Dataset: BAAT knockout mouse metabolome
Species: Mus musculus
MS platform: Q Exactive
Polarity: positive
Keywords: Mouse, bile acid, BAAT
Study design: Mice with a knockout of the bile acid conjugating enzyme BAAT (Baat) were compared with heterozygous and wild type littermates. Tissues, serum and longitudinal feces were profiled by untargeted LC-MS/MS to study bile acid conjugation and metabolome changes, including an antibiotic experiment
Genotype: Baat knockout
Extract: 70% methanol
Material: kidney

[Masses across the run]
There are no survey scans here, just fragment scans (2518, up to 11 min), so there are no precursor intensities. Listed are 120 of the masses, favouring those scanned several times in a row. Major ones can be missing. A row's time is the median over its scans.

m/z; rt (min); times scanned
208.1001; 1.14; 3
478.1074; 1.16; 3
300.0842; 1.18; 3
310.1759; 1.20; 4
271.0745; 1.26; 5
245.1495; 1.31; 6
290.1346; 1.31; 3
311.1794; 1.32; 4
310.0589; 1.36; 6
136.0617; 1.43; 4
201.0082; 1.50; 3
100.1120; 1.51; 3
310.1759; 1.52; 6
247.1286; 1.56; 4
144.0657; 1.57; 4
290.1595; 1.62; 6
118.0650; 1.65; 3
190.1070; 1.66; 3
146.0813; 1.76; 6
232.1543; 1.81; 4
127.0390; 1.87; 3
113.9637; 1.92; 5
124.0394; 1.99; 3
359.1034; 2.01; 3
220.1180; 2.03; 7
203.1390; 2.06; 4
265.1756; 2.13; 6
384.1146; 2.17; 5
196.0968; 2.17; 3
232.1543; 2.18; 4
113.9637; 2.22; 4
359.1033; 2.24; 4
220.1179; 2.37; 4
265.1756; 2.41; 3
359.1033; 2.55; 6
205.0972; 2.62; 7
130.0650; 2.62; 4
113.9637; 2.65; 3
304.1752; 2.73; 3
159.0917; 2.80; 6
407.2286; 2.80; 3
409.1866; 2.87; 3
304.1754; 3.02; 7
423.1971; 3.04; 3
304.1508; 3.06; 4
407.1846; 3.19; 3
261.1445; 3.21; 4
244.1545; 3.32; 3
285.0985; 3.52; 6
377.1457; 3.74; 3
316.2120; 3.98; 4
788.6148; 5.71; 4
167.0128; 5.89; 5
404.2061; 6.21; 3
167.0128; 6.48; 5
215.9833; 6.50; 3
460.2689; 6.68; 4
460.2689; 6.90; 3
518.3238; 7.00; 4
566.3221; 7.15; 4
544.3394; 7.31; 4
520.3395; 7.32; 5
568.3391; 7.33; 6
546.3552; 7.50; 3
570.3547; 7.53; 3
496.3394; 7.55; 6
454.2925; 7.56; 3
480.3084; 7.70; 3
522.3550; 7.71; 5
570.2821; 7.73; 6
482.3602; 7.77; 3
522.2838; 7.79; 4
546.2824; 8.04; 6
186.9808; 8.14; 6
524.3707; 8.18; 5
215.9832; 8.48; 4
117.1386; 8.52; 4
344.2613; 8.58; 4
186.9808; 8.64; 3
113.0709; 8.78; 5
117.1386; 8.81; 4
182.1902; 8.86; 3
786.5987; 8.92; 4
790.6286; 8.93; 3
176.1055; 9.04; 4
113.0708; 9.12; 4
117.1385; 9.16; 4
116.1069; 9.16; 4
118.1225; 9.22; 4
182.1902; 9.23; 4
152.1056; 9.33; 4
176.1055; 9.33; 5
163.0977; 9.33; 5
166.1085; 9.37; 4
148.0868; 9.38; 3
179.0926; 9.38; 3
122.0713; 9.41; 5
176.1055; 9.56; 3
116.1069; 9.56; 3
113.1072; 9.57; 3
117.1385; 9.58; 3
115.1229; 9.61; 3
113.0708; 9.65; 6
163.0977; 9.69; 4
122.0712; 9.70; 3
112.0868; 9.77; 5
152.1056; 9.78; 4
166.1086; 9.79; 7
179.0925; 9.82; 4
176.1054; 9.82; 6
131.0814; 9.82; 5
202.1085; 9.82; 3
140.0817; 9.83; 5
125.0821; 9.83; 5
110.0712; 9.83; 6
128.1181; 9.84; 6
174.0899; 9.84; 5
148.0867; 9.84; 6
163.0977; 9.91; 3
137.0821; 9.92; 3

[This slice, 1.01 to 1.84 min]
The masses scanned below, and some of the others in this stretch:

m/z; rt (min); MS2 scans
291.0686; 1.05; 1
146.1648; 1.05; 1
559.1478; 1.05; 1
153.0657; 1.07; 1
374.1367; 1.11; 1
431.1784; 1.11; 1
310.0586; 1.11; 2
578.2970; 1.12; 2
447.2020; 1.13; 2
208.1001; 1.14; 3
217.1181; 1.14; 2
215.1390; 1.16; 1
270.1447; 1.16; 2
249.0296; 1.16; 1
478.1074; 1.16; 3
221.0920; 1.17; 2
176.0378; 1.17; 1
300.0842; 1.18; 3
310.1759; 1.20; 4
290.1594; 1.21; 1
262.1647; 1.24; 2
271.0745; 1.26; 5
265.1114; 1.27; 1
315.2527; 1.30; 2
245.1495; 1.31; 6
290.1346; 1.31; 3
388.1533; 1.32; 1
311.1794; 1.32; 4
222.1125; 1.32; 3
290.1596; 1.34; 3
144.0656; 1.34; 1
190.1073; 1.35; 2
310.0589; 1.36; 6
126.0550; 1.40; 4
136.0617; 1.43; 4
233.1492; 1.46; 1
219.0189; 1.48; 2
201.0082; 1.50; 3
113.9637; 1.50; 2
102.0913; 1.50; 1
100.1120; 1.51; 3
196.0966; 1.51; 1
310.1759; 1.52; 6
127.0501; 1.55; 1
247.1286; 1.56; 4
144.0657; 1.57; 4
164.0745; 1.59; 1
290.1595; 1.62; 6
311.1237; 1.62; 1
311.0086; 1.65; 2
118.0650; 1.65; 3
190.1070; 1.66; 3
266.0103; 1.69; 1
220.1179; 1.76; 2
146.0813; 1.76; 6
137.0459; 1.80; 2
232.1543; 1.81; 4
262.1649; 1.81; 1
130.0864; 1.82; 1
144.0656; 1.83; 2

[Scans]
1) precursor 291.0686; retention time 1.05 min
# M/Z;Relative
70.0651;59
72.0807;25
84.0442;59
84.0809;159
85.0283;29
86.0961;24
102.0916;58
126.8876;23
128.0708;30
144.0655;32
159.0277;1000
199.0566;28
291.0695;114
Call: [M+Na]+ of C10H12N4O5, probably Inosine, O=c1nc[nH]c2c1ncn2C1OC(CO)C(O)C1O. Class: Purine nucleosides.
Annotated peaks:
  70.0651: C4H8N+
  84.0442: C4H6NO+
  84.0809: C5H10N+
  159.0277: C5H4N4NaO+
  291.0695: precursor
Candidates for C10H12N4O5 [M+Na]+, with the chance of each:
  Inosine, O=c1nc[nH]c2c1ncn2C1OC(CO)C(O)C1O 86%
  other 14%

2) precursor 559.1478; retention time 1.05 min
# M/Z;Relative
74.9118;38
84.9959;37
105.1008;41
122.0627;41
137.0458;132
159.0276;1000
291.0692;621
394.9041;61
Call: Elutes with scan 1, and together they fit one molecule, C10H12N4O5, as [M+Na]+ there and [2M+Na]+ here. [2M+Na]+ of C10H12N4O5; a weak lead is Inosine, O=c1nc[nH]c2c1ncn2C1OC(CO)C(O)C1O or something close to it. This ion alone may not settle the call.
Annotated peaks:
  137.0458: C5H5N4O+
  159.0276: C5H4N4NaO+

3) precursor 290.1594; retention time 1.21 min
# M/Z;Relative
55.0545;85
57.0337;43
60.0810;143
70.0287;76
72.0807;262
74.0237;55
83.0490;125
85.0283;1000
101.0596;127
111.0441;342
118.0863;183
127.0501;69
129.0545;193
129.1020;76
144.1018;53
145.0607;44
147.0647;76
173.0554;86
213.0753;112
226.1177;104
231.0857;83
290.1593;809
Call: Fragments are those of a acylcarnitine. Mass fits CAR 6:1;O2, C13H23NO6, as [M+H]+.
Annotated peaks:
  55.0545: C4H7+
  57.0337: C3H5O+
  60.0810: C3H10N+
  70.0287: C3H4NO+
  72.0807: C4H10N+
  74.0237: C2H4NO2+
  83.0490: C5H7O+
  85.0283: C4H5O2+
  101.0596: C5H9O2+
  111.0441: C6H7O2+
  118.0863: C5H12NO2+
  129.0545: C6H9O3+
  144.1018: C7H14NO2+
  147.0647: C6H11O4+
  213.0753: C10H13O5+
  231.0857: C10H15O6+
  290.1593: precursor

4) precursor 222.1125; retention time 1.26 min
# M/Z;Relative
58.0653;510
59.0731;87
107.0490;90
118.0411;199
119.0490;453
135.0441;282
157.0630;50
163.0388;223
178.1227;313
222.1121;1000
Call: Composition C12H16NO3+; not identified further.
Annotated peaks:
  58.0653: C3H8N+
  107.0490: C7H7O+
  118.0411: C8H6O+•
  119.0490: C8H7O+
  135.0441: C8H7O2+
  163.0388: C9H7O3+
  178.1227: C11H16NO+
  222.1121: precursor

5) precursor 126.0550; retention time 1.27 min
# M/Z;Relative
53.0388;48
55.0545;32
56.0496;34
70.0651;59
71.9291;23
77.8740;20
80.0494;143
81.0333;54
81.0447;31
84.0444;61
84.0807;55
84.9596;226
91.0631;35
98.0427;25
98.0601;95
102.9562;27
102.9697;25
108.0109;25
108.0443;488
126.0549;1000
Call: Ion C6H8NO2+, likely [M+H]+ of C6H7NO2; structure open.
Annotated peaks:
  53.0388: C4H5+
  55.0545: C4H7+
  56.0496: C3H6N+
  70.0651: C4H8N+
  80.0494: C5H6N+
  81.0333: C5H5O+
  84.0444: C4H6NO+
  98.0601: C5H8NO+
  108.0443: C6H6NO+
  126.0549: precursor
Candidates for C6H7NO2 [M+H]+, with the chance of each:
  4-Aminocatechol, Nc1ccc(O)c(O)c1 13%
  3-aminobenzene-1,2-diol, Nc1cccc(O)c1O 3%
  4-aminobenzene-1,3-diol, Nc1ccc(O)cc1O 3%
  other 81%

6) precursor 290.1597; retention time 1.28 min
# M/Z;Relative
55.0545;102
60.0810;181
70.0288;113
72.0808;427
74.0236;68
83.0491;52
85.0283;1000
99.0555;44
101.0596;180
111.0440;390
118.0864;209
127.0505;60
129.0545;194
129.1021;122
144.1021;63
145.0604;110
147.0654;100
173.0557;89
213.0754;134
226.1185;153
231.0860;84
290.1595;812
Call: Level 3: CAR 6:1;O2 | C13H23NO6 | [M+H]+.
Annotated peaks:
  55.0545: C4H7+
  60.0810: C3H10N+
  70.0288: C3H4NO+
  72.0808: C4H10N+
  74.0236: C2H4NO2+
  83.0491: C5H7O+
  85.0283: C4H5O2+
  101.0596: C5H9O2+
  111.0440: C6H7O2+
  118.0864: C5H12NO2+
  129.0545: C6H9O3+
  144.1021: C7H14NO2+
  147.0654: C6H11O4+
  213.0754: C10H13O5+
  231.0860: C10H15O6+
  290.1595: precursor

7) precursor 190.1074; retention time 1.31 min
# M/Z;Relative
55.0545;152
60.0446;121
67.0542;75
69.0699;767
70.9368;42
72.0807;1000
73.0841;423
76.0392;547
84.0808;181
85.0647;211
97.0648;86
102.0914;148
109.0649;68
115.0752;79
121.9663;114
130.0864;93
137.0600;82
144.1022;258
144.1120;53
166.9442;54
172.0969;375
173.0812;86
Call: Composition C8H16NO4+; not identified further. Class: Carboxylic acids and derivatives.
Annotated peaks:
  55.0545: C4H7+
  60.0446: C2H6NO+
  67.0542: C5H7+
  69.0699: C5H9+
  72.0807: C4H10N+
  76.0392: C2H6NO2+
  84.0808: C5H10N+
  85.0647: C5H9O+
  97.0648: C6H9O+
  102.0914: C5H12NO+
  109.0649: C7H9O+
  115.0752: C6H11O2+
  130.0864: C6H12NO2+
  137.0600: C8H9O2+
  144.1022: C7H14NO2+
  172.0969: C8H14NO3+
  173.0812: C8H13O4+

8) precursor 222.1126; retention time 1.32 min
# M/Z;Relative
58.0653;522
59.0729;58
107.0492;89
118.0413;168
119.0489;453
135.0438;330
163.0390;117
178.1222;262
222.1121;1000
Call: Composition C12H16NO3+; not identified further.
Annotated peaks:
  58.0653: C3H8N+
  107.0492: C7H7O+
  118.0413: C8H6O+•
  119.0489: C8H7O+
  135.0438: C8H7O2+
  163.0390: C9H7O3+
  178.1222: C11H16NO+
  222.1121: precursor

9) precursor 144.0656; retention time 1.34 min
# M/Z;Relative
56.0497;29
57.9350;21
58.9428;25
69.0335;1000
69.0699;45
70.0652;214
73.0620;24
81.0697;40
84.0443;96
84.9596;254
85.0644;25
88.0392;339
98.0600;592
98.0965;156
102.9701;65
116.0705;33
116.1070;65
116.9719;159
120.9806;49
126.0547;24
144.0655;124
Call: Composition C6H10NO3+; not identified further. Class: Carboxylic acids and derivatives.
Annotated peaks:
  69.0335: C4H5O+
  69.0699: C5H9+
  70.0652: C4H8N+
  84.0443: C4H6NO+
  88.0392: C3H6NO2+
  98.0600: C5H8NO+
  144.0655: precursor

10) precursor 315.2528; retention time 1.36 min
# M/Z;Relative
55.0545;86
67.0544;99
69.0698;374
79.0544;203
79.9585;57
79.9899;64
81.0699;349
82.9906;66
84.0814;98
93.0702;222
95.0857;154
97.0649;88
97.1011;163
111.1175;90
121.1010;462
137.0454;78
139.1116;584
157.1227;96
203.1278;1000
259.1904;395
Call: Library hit: Dibutyl sebacate; C18H34O4; [M+H]+; CCCCOC(=O)CCCCCCCCC(=O)OCCCC.
Annotated peaks:
  55.0545: C4H7+
  67.0544: C5H7+
  69.0698: C5H9+
  79.0544: C6H7+
  81.0699: C6H9+
  93.0702: C7H9+
  95.0857: C7H11+
  97.0649: C6H9O+
  97.1011: C7H13+
  111.1175: C8H15+
  121.1010: C9H13+
  139.1116: C9H15O+
  157.1227: C9H17O2+ (*CCCCC(=O)OCCCC)
  203.1278: C10H19O4+
  259.1904: C14H27O4+ (*OC(=O)CCCCCCCCC(=O)OCCCC)

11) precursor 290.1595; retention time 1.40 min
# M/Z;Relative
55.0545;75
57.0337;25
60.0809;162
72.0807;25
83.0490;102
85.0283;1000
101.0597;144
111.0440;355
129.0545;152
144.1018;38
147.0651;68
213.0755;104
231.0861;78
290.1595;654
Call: [M+H]+ of CAR 6:1;O2, C13H23NO6; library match, given at the level the spectrum supports.
Annotated peaks:
  55.0545: C4H7+
  57.0337: C3H5O+
  60.0809: C3H10N+
  83.0490: C5H7O+
  85.0283: C4H5O2+
  101.0597: C5H9O2+
  111.0440: C6H7O2+
  129.0545: C6H9O3+
  144.1018: C7H14NO2+
  213.0755: C10H13O5+
  231.0861: C10H15O6+
  290.1595: precursor

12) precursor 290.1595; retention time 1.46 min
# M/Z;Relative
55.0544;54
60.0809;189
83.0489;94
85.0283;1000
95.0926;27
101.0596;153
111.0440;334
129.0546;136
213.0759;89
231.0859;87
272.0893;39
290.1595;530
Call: CAR 6:1;O2, C13H23NO6, [M+H]+ (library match).
Annotated peaks:
  55.0544: C4H7+
  60.0809: C3H10N+
  83.0489: C5H7O+
  85.0283: C4H5O2+
  101.0596: C5H9O2+
  111.0440: C6H7O2+
  129.0546: C6H9O3+
  213.0759: C10H13O5+
  231.0859: C10H15O6+
  290.1595: precursor

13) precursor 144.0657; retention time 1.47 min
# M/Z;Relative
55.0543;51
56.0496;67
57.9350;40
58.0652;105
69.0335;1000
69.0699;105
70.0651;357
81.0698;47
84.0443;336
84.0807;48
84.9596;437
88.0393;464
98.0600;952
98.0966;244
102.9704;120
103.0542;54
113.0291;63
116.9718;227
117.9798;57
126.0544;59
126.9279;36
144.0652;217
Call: Composition C6H10NO3+; not identified further.
Annotated peaks:
  55.0543: C4H7+
  56.0496: C3H6N+
  58.0652: C3H8N+
  69.0335: C4H5O+
  69.0699: C5H9+
  70.0651: C4H8N+
  84.0443: C4H6NO+
  88.0393: C3H6NO2+
  98.0600: C5H8NO+
  126.0544: C6H8NO2+
  144.0652: precursor

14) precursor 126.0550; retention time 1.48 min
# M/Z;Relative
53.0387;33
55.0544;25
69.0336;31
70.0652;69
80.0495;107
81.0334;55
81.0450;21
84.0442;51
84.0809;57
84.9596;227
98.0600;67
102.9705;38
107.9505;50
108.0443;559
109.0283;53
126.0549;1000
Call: Ion C6H8NO2+, likely [M+H]+ of C6H7NO2; structure open. Class: Phenols.
Annotated peaks:
  53.0387: C4H5+
  55.0544: C4H7+
  69.0336: C4H5O+
  70.0652: C4H8N+
  80.0495: C5H6N+
  81.0334: C5H5O+
  84.0442: C4H6NO+
  98.0600: C5H8NO+
  108.0443: C6H6NO+
  109.0283: C6H5O2+
  126.0549: precursor
Candidates for C6H7NO2 [M+H]+, with the chance of each:
  4-aminobenzene-1,3-diol, Nc1ccc(O)cc1O 15%
  4-Aminocatechol, Nc1ccc(O)c(O)c1 12%
  3-aminobenzene-1,2-diol, Nc1cccc(O)c1O 7%
  2-aminobenzene-1,3-diol, Nc1c(O)cccc1O 5%
  aminohydroquinone, Nc1cc(O)ccc1O 4%
  other 57%

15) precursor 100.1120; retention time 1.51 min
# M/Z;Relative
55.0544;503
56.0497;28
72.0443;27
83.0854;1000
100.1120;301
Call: Composition C6H14N+; not identified further. Class: Organonitrogen compounds.
Annotated peaks:
  55.0544: C4H7+
  83.0854: C6H11+
  100.1120: precursor

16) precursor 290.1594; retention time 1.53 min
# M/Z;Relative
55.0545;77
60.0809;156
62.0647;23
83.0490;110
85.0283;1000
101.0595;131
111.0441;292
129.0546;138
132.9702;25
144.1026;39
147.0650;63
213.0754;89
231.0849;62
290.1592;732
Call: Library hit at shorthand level: CAR 6:1;O2 | C13H23NO6 | [M+H]+.
Annotated peaks:
  55.0545: C4H7+
  60.0809: C3H10N+
  83.0490: C5H7O+
  85.0283: C4H5O2+
  101.0595: C5H9O2+
  111.0441: C6H7O2+
  129.0546: C6H9O3+
  144.1026: C7H14NO2+
  213.0754: C10H13O5+
  290.1592: precursor

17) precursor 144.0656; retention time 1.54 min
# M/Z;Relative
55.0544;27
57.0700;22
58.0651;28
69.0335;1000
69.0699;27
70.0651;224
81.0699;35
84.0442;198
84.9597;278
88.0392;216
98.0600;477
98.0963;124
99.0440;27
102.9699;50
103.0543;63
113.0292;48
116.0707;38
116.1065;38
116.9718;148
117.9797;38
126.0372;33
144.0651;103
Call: Composition C6H10NO3+; not identified further.
Annotated peaks:
  69.0335: C4H5O+
  70.0651: C4H8N+
  84.0442: C4H6NO+
  88.0392: C3H6NO2+
  98.0600: C5H8NO+
  144.0651: precursor
Candidates for C6H9NO3 [M+H]+, with the chance of each:
  2-(2-methylprop-2-enoylamino)acetic acid, C=C(C)C(=O)NCC(=O)O 18%
  2-Butenoylglycine, CC=CC(=O)NCC(=O)O 8%
  other 74%

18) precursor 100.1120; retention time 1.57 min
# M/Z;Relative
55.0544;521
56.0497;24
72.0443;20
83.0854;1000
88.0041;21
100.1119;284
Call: Composition C6H14N+; not identified further. Class: Organonitrogen compounds.
Annotated peaks:
  55.0544: C4H7+
  83.0854: C6H11+
  100.1119: precursor

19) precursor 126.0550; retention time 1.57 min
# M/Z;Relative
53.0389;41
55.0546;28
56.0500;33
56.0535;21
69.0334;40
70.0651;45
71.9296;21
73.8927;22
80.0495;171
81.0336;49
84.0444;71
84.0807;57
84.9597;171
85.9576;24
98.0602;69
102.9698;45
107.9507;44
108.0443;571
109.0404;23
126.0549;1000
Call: Ion C6H8NO2+, likely [M+H]+ of C6H7NO2; structure open.
Annotated peaks:
  53.0389: C4H5+
  55.0546: C4H7+
  56.0500: C3H6N+
  69.0334: C4H5O+
  70.0651: C4H8N+
  80.0495: C5H6N+
  81.0336: C5H5O+
  84.0444: C4H6NO+
  98.0602: C5H8NO+
  108.0443: C6H6NO+
  126.0549: precursor
Candidates for C6H7NO2 [M+H]+, with the chance of each:
  4-Aminocatechol, Nc1ccc(O)c(O)c1 13%
  3-aminobenzene-1,2-diol, Nc1cccc(O)c1O 3%
  4-aminobenzene-1,3-diol, Nc1ccc(O)cc1O 3%
  other 81%

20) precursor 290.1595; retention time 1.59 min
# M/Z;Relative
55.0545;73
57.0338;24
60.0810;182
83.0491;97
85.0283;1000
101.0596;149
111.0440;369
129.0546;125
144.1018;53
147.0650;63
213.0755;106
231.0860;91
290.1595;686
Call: [M+H]+ of CAR 6:1;O2, C13H23NO6; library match, given at the level the spectrum supports. Belongs to acylcarnitine.
Annotated peaks:
  55.0545: C4H7+
  57.0338: C3H5O+
  60.0810: C3H10N+
  83.0491: C5H7O+
  85.0283: C4H5O2+
  101.0596: C5H9O2+
  111.0440: C6H7O2+
  129.0546: C6H9O3+
  144.1018: C7H14NO2+
  213.0755: C10H13O5+
  231.0860: C10H15O6+
  290.1595: precursor

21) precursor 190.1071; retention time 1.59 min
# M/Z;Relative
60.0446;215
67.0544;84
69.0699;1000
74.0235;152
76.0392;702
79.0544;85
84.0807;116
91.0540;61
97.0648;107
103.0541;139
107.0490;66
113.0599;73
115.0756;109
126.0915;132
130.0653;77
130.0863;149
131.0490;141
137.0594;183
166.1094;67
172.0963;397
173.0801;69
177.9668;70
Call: Composition C8H16NO4+; not identified further.
Annotated peaks:
  60.0446: C2H6NO+
  67.0544: C5H7+
  69.0699: C5H9+
  74.0235: C2H4NO2+
  76.0392: C2H6NO2+
  79.0544: C6H7+
  84.0807: C5H10N+
  91.0540: C7H7+
  97.0648: C6H9O+
  107.0490: C7H7O+
  113.0599: C6H9O2+
  115.0756: C6H11O2+
  126.0915: C7H12NO+
  130.0863: C6H12NO2+
  137.0594: C8H9O2+
  172.0963: C8H14NO3+
  173.0801: C8H13O4+

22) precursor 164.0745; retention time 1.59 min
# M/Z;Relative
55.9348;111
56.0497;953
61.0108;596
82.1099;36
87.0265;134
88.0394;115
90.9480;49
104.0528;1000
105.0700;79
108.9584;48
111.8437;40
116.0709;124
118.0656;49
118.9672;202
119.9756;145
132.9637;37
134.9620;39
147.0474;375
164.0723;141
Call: C6H13NO2S, [M+H]+: Methionine methyl ester or an isomer (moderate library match). S(C)CCC(N)C(=O)OC. Class: Organic acids and derivatives / Carboxylic acids and derivatives.
Annotated peaks:
  56.0497: C3H6N+
  61.0108: C2H5S+
  87.0265: C4H7S+
  88.0394: C3H6NO2+
  104.0528: C4H10NS+
  116.0709: C5H10NO2+
  147.0474: C6H11O2S+
  164.0723: precursor

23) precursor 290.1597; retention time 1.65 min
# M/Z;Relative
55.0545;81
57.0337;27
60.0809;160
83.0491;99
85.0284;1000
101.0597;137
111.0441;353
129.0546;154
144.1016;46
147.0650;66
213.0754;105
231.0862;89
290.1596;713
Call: CAR 6:1;O2, C13H23NO6, [M+H]+ (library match). Compound class: acylcarnitine.
Annotated peaks:
  55.0545: C4H7+
  57.0337: C3H5O+
  60.0809: C3H10N+
  83.0491: C5H7O+
  85.0284: C4H5O2+
  101.0597: C5H9O2+
  111.0441: C6H7O2+
  129.0546: C6H9O3+
  144.1016: C7H14NO2+
  213.0754: C10H13O5+
  231.0862: C10H15O6+
  290.1596: precursor

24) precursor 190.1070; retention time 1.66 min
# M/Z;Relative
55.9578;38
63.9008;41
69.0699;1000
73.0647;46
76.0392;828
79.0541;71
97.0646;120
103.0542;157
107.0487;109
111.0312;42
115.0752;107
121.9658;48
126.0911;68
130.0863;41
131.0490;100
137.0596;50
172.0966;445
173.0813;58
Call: Composition C8H16NO4+; not identified further. Class: Carboxylic acids and derivatives.
Annotated peaks:
  69.0699: C5H9+
  73.0647: C4H9O+
  76.0392: C2H6NO2+
  79.0541: C6H7+
  97.0646: C6H9O+
  107.0487: C7H7O+
  115.0752: C6H11O2+
  126.0911: C7H12NO+
  130.0863: C6H12NO2+
  137.0596: C8H9O2+
  172.0966: C8H14NO3+
  173.0813: C8H13O4+

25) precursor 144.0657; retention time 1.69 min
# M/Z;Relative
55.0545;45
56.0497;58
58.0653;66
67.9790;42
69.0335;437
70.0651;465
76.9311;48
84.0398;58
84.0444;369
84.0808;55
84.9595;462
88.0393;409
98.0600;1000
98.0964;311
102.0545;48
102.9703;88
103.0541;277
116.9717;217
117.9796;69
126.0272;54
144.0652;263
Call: Composition C6H10NO3+; not identified further.
Annotated peaks:
  55.0545: C4H7+
  56.0497: C3H6N+
  58.0653: C3H8N+
  69.0335: C4H5O+
  70.0651: C4H8N+
  84.0444: C4H6NO+
  88.0393: C3H6NO2+
  98.0600: C5H8NO+
  102.0545: C4H8NO2+
  144.0652: precursor

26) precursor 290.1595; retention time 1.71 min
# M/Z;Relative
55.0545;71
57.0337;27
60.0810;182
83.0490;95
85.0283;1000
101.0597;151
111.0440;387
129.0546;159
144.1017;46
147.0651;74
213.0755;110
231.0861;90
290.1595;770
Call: CAR 6:1;O2, C13H23NO6, [M+H]+ (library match). Class: acylcarnitine.
Annotated peaks:
  55.0545: C4H7+
  57.0337: C3H5O+
  60.0810: C3H10N+
  83.0490: C5H7O+
  85.0283: C4H5O2+
  101.0597: C5H9O2+
  111.0440: C6H7O2+
  129.0546: C6H9O3+
  144.1017: C7H14NO2+
  213.0755: C10H13O5+
  231.0861: C10H15O6+
  290.1595: precursor

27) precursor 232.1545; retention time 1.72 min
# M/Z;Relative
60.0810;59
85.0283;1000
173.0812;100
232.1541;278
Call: Composition C11H22NO4+; not identified further.
Annotated peaks:
  60.0810: C3H10N+
  85.0283: C4H5O2+
  173.0812: C8H13O4+
  232.1541: precursor

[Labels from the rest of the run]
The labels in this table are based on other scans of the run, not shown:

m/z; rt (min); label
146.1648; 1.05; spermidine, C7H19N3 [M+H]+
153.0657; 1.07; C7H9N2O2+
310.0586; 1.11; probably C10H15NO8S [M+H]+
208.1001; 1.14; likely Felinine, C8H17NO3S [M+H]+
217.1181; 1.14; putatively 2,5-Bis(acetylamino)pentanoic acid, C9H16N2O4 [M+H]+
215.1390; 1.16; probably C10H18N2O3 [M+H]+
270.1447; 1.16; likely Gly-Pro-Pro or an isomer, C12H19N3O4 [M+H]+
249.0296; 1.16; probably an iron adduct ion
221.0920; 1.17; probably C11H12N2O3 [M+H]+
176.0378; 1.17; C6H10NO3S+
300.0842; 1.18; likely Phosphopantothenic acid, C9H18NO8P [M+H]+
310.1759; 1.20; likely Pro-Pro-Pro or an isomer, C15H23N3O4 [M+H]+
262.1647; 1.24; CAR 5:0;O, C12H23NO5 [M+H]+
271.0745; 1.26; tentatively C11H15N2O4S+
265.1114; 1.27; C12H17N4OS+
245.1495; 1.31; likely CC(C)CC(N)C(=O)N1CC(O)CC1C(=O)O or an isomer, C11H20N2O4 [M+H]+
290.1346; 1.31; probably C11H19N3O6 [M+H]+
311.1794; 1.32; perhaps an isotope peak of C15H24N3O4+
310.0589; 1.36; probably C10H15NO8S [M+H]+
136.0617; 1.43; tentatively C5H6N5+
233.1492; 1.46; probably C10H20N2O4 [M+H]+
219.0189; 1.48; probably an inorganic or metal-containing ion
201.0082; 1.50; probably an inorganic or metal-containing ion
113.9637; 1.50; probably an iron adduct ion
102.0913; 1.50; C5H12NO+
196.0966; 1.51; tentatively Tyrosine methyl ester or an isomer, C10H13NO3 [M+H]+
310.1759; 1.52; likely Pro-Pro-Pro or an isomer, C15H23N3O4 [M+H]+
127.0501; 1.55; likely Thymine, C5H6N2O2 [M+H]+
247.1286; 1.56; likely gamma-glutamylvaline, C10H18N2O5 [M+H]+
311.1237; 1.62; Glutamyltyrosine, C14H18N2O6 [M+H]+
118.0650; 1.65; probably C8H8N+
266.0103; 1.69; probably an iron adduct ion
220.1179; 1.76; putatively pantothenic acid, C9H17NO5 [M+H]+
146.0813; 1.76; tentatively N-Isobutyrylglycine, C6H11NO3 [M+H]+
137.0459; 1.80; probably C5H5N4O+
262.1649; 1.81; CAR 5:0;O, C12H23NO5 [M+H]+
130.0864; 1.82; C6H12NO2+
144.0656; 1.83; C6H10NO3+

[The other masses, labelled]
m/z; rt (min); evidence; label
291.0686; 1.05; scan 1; likely Inosine, C10H12N4O5 [M+Na]+
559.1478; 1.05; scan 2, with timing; probably [2M+Na]+ of the molecule that gives 291.0686 (likely Inosine)
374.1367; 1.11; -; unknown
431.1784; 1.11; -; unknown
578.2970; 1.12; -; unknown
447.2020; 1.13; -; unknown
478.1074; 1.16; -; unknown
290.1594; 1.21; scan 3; CAR 6:1;O2, C13H23NO6 [M+H]+
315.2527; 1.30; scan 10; putatively Dibutyl sebacate, C18H34O4 [M+H]+, usually a lab contaminant
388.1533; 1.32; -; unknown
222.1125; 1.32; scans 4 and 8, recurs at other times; C12H16NO3+ (perhaps background, or a peak's tail)
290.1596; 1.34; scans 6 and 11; CAR 6:1;O2, C13H23NO6 [M+H]+
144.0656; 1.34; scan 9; C6H10NO3+
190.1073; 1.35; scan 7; C8H16NO4+
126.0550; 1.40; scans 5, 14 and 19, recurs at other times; probably C6H7NO2 [M+H]+ (perhaps background, or a peak's tail)
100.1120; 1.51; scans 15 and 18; C6H14N+
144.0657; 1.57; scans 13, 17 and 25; C6H10NO3+
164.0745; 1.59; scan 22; tentatively Methionine methyl ester or an isomer, C6H13NO2S [M+H]+
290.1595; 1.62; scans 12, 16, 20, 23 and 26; putatively CAR 6:1;O2, C13H23NO6 [M+H]+
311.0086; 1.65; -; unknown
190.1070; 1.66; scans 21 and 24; C8H16NO4+
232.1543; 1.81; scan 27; C11H22NO4+

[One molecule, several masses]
- At 1.05 min, 2 masses probably come from one molecule, likely Inosine (C10H12N4O5): 291.0686 [M+Na]+ and 559.1478 [2M+Na]+.